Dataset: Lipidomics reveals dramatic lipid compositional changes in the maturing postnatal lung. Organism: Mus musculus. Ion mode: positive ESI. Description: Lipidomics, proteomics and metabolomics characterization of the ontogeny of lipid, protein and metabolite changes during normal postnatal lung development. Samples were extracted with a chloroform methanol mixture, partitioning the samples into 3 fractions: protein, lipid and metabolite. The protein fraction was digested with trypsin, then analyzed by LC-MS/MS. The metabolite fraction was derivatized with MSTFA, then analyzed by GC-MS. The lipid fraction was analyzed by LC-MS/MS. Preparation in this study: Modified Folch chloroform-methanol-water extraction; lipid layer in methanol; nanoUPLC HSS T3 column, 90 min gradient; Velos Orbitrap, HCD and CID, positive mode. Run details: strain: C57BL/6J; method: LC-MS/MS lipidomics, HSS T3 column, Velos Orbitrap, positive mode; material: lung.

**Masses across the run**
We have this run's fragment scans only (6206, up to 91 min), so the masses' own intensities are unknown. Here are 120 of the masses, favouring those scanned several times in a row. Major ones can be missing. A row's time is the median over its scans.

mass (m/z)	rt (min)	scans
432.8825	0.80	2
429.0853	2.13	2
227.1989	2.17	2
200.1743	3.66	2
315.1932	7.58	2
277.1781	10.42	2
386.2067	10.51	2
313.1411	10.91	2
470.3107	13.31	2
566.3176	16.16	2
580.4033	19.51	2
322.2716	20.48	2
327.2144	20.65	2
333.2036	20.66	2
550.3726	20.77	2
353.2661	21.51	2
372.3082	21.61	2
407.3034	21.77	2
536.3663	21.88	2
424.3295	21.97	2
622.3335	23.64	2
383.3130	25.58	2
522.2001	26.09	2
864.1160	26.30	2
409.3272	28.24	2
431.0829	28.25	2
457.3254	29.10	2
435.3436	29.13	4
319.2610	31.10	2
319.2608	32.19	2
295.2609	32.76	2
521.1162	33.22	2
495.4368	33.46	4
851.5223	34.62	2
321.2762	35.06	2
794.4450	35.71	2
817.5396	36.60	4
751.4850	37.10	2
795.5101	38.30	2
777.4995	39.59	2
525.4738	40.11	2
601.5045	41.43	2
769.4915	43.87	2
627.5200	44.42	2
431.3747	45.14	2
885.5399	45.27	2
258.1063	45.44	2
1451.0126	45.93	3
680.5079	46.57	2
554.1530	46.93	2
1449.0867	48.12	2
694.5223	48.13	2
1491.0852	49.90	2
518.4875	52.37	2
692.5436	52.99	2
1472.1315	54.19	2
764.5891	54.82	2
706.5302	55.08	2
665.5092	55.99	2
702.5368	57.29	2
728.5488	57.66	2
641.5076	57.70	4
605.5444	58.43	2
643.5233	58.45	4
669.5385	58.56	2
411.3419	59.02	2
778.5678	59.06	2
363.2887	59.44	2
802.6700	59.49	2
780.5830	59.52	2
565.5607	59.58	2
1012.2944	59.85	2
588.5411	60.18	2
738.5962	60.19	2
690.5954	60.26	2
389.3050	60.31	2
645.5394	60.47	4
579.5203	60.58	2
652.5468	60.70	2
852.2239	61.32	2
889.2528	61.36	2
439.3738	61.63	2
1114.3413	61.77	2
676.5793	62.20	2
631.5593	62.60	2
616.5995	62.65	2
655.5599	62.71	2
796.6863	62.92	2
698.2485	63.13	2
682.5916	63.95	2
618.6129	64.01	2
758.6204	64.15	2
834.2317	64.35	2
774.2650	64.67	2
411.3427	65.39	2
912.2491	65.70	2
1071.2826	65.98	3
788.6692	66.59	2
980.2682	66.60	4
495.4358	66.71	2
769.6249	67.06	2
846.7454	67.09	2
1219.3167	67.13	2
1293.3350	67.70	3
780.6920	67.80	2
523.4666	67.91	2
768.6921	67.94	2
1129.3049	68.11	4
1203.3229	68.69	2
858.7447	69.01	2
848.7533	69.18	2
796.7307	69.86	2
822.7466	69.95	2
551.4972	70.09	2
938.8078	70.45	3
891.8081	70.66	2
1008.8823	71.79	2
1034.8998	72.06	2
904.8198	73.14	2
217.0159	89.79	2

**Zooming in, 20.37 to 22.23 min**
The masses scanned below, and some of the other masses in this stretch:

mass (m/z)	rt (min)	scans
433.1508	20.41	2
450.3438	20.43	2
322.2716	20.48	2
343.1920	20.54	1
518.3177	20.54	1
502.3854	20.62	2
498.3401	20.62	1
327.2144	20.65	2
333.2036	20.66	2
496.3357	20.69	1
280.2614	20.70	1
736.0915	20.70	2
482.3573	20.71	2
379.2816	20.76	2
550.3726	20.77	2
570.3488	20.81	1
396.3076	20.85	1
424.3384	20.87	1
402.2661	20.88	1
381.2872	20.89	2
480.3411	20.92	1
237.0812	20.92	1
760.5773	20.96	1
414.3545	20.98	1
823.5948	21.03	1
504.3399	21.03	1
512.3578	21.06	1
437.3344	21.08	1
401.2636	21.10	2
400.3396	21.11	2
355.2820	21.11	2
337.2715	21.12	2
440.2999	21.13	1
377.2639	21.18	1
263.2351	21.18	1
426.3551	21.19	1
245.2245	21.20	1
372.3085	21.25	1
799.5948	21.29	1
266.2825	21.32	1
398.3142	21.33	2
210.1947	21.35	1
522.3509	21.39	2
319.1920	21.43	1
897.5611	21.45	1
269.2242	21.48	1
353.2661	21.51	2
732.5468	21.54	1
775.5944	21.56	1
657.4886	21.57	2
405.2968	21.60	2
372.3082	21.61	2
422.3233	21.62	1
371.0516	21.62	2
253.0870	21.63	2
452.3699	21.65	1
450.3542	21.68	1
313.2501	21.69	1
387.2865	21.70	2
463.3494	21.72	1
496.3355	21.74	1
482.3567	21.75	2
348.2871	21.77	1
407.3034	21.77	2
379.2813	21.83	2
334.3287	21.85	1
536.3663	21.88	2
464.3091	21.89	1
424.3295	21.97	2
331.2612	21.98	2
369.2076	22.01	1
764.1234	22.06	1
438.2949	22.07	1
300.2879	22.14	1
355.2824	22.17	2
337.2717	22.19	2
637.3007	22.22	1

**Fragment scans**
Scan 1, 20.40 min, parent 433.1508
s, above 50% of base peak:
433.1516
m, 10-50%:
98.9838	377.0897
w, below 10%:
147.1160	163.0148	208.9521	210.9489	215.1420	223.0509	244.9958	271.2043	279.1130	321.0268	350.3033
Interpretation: Mass differences fit C4H8 to 377.0897. By mass alone: 147.1160 C11H15+.

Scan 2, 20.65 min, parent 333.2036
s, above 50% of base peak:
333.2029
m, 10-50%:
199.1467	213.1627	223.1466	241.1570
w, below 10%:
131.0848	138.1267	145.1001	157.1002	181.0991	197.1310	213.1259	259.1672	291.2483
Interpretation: The ion is C20H29O4+. Confidence 1.00.
Annotated peaks:
131.0848: C10H11+
145.1001: C11H13+
157.1002: C12H13+
181.0991: C14H13+
197.1310: C15H17+
199.1467: C15H19+
213.1259: C15H17O+
213.1627: C16H21+
223.1466: C17H19+
241.1570: C17H21O+ loss of C3H8O3
259.1672: C17H23O2+ loss of C3H6O2
333.2029: precursor

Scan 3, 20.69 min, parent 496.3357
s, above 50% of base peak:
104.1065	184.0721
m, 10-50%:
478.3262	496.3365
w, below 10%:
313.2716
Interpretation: Lipid: LPC 16:0 (C24H50NO7P, [M+H]+). Branching and the place of the chain on the backbone are not determined.
Annotated peaks:
104.1065: C5H14NO+
184.0721: C5H15NO4P+
478.3262: C24H49NO6P+ loss of H2O
496.3365: precursor

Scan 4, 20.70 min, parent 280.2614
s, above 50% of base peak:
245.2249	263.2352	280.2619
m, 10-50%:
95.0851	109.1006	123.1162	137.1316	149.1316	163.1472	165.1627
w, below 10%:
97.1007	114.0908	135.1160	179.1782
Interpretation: The ion is C18H34NO+. Confidence 1.00.
Annotated peaks:
95.0851: C7H11+
97.1007: C7H13+
109.1006: C8H13+
114.0908: C6H12NO+
123.1162: C9H15+
135.1160: C10H15+
137.1316: C10H17+
149.1316: C11H17+
163.1472: C12H19+
165.1627: C12H21+
179.1782: C13H23+
245.2249: C18H29+ loss of H2O + NH3
263.2352: C18H31O+ loss of NH3
280.2619: precursor

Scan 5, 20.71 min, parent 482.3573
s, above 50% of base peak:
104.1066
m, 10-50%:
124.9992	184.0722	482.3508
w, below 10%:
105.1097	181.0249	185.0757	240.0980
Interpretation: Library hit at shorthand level: LPC O-16:0 | C24H52NO6P | [M+H]+. Class: ether lysophosphatidylcholine.
Annotated peaks:
104.1066: C5H14NO+
124.9992: C2H6O4P+
181.0249: C5H10O5P+
184.0722: C5H15NO4P+
240.0980: C8H19NO5P+

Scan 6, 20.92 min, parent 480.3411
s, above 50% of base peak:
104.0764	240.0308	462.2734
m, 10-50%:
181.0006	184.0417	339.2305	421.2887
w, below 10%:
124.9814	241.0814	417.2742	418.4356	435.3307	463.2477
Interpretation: Best ion formula, uncertain: C24H51NO6P+. This scan alone may not settle the call.

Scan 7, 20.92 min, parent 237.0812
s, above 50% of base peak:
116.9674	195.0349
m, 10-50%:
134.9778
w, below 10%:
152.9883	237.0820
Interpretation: Reads as inorganic or metal-containing ion. Confidence 0.93.

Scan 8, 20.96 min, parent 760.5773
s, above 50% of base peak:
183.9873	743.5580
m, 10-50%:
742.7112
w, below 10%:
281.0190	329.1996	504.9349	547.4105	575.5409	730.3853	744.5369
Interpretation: Best ion formula, uncertain: C42H83NO8P+.

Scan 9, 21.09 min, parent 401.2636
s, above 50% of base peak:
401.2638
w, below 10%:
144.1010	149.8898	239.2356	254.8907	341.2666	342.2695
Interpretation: A weak lead: MG 20:4, C23H38O4, [M+Na]+. Another ion of the same compound would help confirm this. Confidence 0.79.
Annotated peaks:
239.2356: C16H31O+
341.2666: C20H37O4+ loss of C3HNa
401.2638: precursor

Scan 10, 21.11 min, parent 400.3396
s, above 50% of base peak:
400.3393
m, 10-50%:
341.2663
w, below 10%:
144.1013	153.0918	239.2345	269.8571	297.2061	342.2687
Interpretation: The ion is C23H46NO4+. Confidence 1.00. Class: Fatty Acyls.
Annotated peaks:
144.1013: C7H14NO2+
239.2345: C16H31O+
341.2663: C20H37O4+ loss of C3H9N
400.3393: precursor

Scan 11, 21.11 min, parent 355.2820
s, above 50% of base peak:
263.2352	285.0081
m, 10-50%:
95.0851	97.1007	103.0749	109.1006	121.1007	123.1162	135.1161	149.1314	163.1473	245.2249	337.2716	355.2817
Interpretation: Best ion formula, uncertain: C21H39O4+. Confidence 0.56.
Annotated peaks:
95.0851: C7H11+
97.1007: C7H13+
103.0749: C5H11O2+
109.1006: C8H13+
121.1007: C9H13+
123.1162: C9H15+
135.1161: C10H15+
149.1314: C11H17+
163.1473: C12H19+
245.2249: C18H29+
263.2352: C18H31O+ loss of C3H8O3
337.2716: C21H37O3+ loss of H2O
355.2817: precursor

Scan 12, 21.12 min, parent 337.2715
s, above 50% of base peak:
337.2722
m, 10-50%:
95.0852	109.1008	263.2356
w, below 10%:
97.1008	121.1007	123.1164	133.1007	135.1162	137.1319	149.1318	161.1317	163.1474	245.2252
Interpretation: The ion is C21H37O3+. Confidence 1.00.
Annotated peaks:
95.0852: C7H11+
97.1008: C7H13+
109.1008: C8H13+
121.1007: C9H13+
123.1164: C9H15+
133.1007: C10H13+
135.1162: C10H15+
137.1319: C10H17+
149.1318: C11H17+
161.1317: C12H17+
163.1474: C12H19+
245.2252: C18H29+ loss of C3H8O3
263.2356: C18H31O+ loss of C3H6O2
337.2722: precursor

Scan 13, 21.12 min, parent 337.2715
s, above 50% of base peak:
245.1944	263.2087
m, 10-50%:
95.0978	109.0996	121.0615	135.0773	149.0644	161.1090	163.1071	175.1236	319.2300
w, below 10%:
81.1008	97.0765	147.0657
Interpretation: The ion is C21H37O3+. This scan alone may not settle the call. Some main peaks are unassigned, so the spectrum may be mixed.

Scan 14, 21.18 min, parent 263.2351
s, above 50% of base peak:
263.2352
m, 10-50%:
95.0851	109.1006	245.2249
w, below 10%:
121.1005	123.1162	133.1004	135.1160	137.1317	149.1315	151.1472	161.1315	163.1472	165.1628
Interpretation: The ion is C18H31O+. Confidence 1.00. Class: Fatty Acyls. Possibly formed in the source.
Annotated peaks:
95.0851: C7H11+
109.1006: C8H13+
121.1005: C9H13+
123.1162: C9H15+
133.1004: C10H13+
135.1160: C10H15+
137.1317: C10H17+
149.1315: C11H17+
151.1472: C11H19+
161.1315: C12H17+
163.1472: C12H19+
165.1628: C12H21+ loss of C6H10O
245.2249: C18H29+ loss of H2O
263.2352: precursor

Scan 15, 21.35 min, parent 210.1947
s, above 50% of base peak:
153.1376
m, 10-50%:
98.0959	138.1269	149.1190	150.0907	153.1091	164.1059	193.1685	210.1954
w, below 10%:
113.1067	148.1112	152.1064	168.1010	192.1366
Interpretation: Ion C12H24N3+, likely [M+H]+ of C12H23N3; structure open. Confidence 0.84.
Annotated peaks:
98.0959: C6H12N+
113.1067: C6H13N2+ loss of C6H11N
138.1269: C9H16N+ loss of C3H8N2
149.1190: C10H15N+•
153.1376: C9H17N2+ loss of C3H7N
193.1685: C12H21N2+ loss of NH3
210.1954: precursor

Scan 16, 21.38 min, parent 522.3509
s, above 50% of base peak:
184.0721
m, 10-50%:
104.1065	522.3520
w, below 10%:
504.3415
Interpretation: [M+H]+ of LPC 18:1, C26H52NO7P (rule-based lipid annotation).
Annotated peaks:
104.1065: C5H14NO+
184.0721: C5H15NO4P+
504.3415: C26H51NO6P+ loss of H2O
522.3520: precursor

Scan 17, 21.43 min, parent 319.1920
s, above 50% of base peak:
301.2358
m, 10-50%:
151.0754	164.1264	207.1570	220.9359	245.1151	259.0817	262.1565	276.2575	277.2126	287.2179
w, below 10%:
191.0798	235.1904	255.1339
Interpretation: By mass alone: 164.1264 C7H18NO3+, 151.0754 C9H11O2+.

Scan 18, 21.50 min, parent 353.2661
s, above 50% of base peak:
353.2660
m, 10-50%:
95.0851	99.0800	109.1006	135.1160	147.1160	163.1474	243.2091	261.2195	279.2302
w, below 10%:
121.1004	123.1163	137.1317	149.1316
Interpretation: Ion C21H37O4+, likely [M+H-H2O]+ of C21H38O5; structure open. Confidence 0.72.
Annotated peaks:
95.0851: C7H11+
99.0800: C6H11O+
109.1006: C8H13+
121.1004: C9H13+
123.1163: C9H15+
135.1160: C10H15+
137.1317: C10H17+
147.1160: C11H15+
149.1316: C11H17+
163.1474: C12H19+
243.2091: C18H27+
261.2195: C18H29O+ loss of C3H8O3
279.2302: C18H31O2+ loss of C3H6O2
353.2660: precursor

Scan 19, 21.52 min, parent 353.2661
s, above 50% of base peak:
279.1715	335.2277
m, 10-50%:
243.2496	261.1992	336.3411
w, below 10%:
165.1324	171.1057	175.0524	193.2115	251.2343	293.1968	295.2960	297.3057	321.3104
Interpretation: The ion is C21H37O4+. This scan alone may not settle the call. Some main peaks are unassigned, so the spectrum may be mixed.

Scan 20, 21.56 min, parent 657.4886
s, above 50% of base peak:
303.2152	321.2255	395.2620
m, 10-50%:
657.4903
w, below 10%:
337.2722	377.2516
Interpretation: C37H69O9+ fits the precursor's mass; [M+H]+ of C37H68O9. Structure not assigned.
Annotated peaks:
303.2152: C16H31O5+
321.2255: C16H33O6+
337.2722: C21H37O3+
377.2516: C19H37O7+
395.2620: C19H39O8+
657.4903: precursor

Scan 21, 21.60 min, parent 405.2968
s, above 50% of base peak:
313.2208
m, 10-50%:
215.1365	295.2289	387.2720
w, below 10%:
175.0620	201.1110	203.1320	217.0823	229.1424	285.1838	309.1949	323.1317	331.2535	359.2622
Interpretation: The ion is C25H41O4+. This scan alone may not settle the call. Some main peaks are unassigned, so the spectrum may be mixed.

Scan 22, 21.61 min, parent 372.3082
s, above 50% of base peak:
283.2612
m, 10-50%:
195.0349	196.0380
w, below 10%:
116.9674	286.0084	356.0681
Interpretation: Best ion formula, uncertain: C21H42NO4+. This scan alone may not settle the call. Confidence 0.78.
Annotated peaks:
283.2612: C18H35O2+ loss of C3H7NO2

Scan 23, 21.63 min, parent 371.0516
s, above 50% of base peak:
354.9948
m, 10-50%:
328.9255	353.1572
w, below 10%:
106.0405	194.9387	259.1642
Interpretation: Reads as metal adduct ion. This scan alone may not settle the call. Confidence 0.71.

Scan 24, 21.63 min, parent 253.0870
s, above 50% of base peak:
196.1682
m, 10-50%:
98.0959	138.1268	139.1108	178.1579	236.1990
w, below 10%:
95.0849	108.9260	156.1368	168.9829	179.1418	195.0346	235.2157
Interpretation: Unknown.

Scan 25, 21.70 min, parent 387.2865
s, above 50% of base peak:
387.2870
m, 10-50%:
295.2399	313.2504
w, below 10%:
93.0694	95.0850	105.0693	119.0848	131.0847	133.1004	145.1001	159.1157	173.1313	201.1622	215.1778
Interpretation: A weak lead: MG 22:5, C25H40O4, [M+H-H2O]+. Confidence 0.53.
Annotated peaks:
93.0694: C7H9+
95.0850: C7H11+
105.0693: C8H9+
119.0848: C9H11+
131.0847: C10H11+
133.1004: C10H13+
145.1001: C11H13+
159.1157: C12H15+
173.1313: C13H17+
201.1622: C15H21+
215.1778: C16H23+
295.2399: C22H31+ loss of C3H8O3
313.2504: C22H33O+ loss of C3H6O2
387.2870: precursor

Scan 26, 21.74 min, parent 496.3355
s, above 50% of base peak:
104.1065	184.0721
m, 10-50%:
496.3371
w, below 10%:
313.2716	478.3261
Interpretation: Fragments are those of a lysophosphatidylcholine. Mass fits LPC 16:0, C24H50NO7P, as [M+H]+.
Annotated peaks:
104.1065: C5H14NO+
184.0721: C5H15NO4P+
478.3261: C24H49NO6P+ loss of H2O
496.3371: precursor

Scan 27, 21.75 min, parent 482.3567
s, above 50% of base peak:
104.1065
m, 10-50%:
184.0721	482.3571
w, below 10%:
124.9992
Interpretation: Likely the lipid LPC O-16:0 (C24H52NO6P, [M+H]+). Confidence 0.84.
Annotated peaks:
104.1065: C5H14NO+
184.0721: C5H15NO4P+
482.3571: precursor

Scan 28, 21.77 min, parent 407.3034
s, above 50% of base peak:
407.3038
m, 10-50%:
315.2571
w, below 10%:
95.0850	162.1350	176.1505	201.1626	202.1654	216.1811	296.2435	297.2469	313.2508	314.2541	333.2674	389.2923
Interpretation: By mass alone: 95.0850 C7H11+.

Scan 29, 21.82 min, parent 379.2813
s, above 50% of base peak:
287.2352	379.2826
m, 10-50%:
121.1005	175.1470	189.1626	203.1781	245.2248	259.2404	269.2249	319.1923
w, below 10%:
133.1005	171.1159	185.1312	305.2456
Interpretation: Ion C23H39O4+, likely [M+H]+ of C23H38O4; structure open. Confidence 0.99. Class: Glycerolipids.
Annotated peaks:
121.1005: C9H13+
133.1005: C10H13+
171.1159: C13H15+
175.1470: C13H19+
185.1312: C14H17+
189.1626: C14H21+
203.1781: C15H23+
245.2248: C18H29+
259.2404: C19H31+
269.2249: C20H29+
287.2352: C20H31O+ loss of C3H8O3
305.2456: C20H33O2+ loss of C3H6O2
379.2826: precursor

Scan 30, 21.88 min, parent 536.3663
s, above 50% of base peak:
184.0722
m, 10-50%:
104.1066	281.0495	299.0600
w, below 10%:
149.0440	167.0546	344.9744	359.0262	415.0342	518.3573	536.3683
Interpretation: LPC 19:1, C27H54NO7P, [M+H]+; lysophosphatidylcholine by its class-specific fragments. Double-bond position and branching are not determined.
Annotated peaks:
104.1066: C5H14NO+
184.0722: C5H15NO4P+
518.3573: C27H53NO6P+ loss of H2O
536.3683: precursor

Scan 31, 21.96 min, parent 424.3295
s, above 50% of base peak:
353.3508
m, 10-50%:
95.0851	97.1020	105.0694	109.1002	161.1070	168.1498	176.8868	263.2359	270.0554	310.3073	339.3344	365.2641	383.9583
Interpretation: By mass alone: 109.1002 C8H13+, 105.0694 C8H9+, 95.0851 C7H11+.

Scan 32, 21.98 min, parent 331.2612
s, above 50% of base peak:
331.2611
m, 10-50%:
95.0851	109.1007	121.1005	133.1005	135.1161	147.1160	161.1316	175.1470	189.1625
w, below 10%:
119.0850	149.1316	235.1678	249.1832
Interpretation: The ion is C22H35O2+. Confidence 1.00.
Annotated peaks:
95.0851: C7H11+
109.1007: C8H13+
119.0850: C9H11+
121.1005: C9H13+
133.1005: C10H13+
135.1161: C10H15+
147.1160: C11H15+
149.1316: C11H17+
161.1316: C12H17+
175.1470: C13H19+
189.1625: C14H21+
235.1678: C15H23O2+ loss of C7H12
249.1832: C16H25O2+ loss of C6H10
331.2611: precursor

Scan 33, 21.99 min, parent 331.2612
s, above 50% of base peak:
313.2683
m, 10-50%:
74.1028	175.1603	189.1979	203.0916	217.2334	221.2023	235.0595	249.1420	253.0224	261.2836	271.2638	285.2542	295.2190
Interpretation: The ion is C22H35O2+. This scan alone may not settle the call. Some main peaks are unassigned, so the spectrum may be mixed.

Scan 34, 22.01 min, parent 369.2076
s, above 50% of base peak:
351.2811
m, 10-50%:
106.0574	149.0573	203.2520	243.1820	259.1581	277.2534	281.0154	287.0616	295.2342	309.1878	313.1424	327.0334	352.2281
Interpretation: Mass differences fit C2H4O2 to 309.1878.

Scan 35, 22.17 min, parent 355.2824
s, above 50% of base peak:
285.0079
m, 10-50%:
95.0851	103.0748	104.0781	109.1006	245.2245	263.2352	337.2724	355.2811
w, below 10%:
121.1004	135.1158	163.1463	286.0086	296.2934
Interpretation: Best ion formula, uncertain: C21H39O4+. Confidence 0.56.
Annotated peaks:
95.0851: C7H11+
103.0748: C5H11O2+
109.1006: C8H13+
121.1004: C9H13+
135.1158: C10H15+
163.1463: C12H19+
245.2245: C18H29+
263.2352: C18H31O+ loss of C3H8O3
337.2724: C21H37O3+ loss of H2O
355.2811: precursor

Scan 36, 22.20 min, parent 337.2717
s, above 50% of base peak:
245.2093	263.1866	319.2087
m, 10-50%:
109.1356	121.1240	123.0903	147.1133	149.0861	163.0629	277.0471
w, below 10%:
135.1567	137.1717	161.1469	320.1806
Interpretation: The ion is C21H37O3+. This scan alone may not settle the call. Some main peaks are unassigned, so the spectrum may be mixed.

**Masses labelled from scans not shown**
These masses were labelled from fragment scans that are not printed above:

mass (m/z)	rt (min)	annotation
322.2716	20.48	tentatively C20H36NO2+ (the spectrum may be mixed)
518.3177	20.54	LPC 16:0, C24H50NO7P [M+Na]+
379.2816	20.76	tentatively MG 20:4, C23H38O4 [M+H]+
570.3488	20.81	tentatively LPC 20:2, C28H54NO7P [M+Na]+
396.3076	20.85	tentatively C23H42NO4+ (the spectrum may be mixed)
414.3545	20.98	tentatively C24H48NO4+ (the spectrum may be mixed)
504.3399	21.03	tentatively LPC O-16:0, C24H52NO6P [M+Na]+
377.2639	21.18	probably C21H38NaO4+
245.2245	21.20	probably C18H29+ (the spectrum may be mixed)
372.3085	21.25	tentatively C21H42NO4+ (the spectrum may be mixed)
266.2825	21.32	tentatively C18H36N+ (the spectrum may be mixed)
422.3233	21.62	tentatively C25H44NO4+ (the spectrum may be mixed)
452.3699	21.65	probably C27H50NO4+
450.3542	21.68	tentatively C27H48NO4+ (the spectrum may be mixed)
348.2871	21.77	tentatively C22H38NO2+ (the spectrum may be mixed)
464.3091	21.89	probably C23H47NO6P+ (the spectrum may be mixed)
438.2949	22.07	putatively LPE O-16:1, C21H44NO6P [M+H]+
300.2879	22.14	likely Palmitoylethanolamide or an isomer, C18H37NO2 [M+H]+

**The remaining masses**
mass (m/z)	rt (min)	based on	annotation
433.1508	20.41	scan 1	unlabelled
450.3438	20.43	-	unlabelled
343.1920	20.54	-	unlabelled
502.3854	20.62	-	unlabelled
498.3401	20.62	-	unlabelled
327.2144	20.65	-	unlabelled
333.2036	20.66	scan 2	C20H29O4+
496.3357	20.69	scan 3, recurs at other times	LPC 16:0, C24H50NO7P [M+H]+ (perhaps background, or a peak's tail)
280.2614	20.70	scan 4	C18H34NO+
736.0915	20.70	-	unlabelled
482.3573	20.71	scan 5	putatively LPC O-16:0, C24H52NO6P [M+H]+
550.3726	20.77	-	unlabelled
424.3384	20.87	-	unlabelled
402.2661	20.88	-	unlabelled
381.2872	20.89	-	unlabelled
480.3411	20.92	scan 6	tentatively C24H51NO6P+
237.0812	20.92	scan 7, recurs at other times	probably an inorganic or metal-containing ion (perhaps background, or a peak's tail)
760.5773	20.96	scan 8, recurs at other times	tentatively C42H83NO8P+ (perhaps background, or a peak's tail)
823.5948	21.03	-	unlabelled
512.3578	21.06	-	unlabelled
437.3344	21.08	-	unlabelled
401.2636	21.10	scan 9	tentatively MG 20:4, C23H38O4 [M+Na]+
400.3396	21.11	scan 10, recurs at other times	C23H46NO4+ (perhaps background, or a peak's tail)
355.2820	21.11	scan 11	tentatively C21H39O4+
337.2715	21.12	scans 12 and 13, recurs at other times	C21H37O3+ (perhaps background, or a peak's tail)
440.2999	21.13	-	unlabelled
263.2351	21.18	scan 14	C18H31O+
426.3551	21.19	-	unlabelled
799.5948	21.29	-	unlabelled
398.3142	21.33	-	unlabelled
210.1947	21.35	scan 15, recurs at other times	probably C12H23N3 [M+H]+ (perhaps background, or a peak's tail)
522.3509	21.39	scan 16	LPC 18:1, C26H52NO7P [M+H]+
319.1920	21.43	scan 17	unlabelled
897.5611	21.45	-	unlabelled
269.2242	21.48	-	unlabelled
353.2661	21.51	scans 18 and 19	probably C21H38O5 [M+H-H2O]+
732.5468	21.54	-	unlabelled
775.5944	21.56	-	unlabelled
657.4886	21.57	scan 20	probably C37H68O9 [M+H]+
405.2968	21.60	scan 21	probably C25H41O4+ (the spectrum may be mixed)
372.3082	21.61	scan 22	tentatively C21H42NO4+
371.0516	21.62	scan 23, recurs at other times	probably a metal adduct ion (perhaps background, or a peak's tail)
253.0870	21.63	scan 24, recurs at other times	unlabelled (perhaps background, or a peak's tail)
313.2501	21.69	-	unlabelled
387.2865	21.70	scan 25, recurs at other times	tentatively MG 22:5, C25H40O4 [M+H-H2O]+ (perhaps background, or a peak's tail)
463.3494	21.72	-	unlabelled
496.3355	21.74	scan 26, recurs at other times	LPC 16:0, C24H50NO7P [M+H]+ (perhaps background, or a peak's tail)
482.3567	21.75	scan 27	likely LPC O-16:0, C24H52NO6P [M+H]+
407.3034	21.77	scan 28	unlabelled
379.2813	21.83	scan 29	probably C23H38O4 [M+H]+
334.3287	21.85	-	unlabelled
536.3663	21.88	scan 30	LPC 19:1, C27H54NO7P [M+H]+
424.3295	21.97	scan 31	unlabelled
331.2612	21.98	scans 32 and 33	C22H35O2+
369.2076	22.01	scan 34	unlabelled
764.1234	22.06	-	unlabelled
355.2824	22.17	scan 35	tentatively C21H39O4+
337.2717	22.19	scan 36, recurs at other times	probably C21H37O3+ (the spectrum may be mixed) (perhaps background, or a peak's tail)
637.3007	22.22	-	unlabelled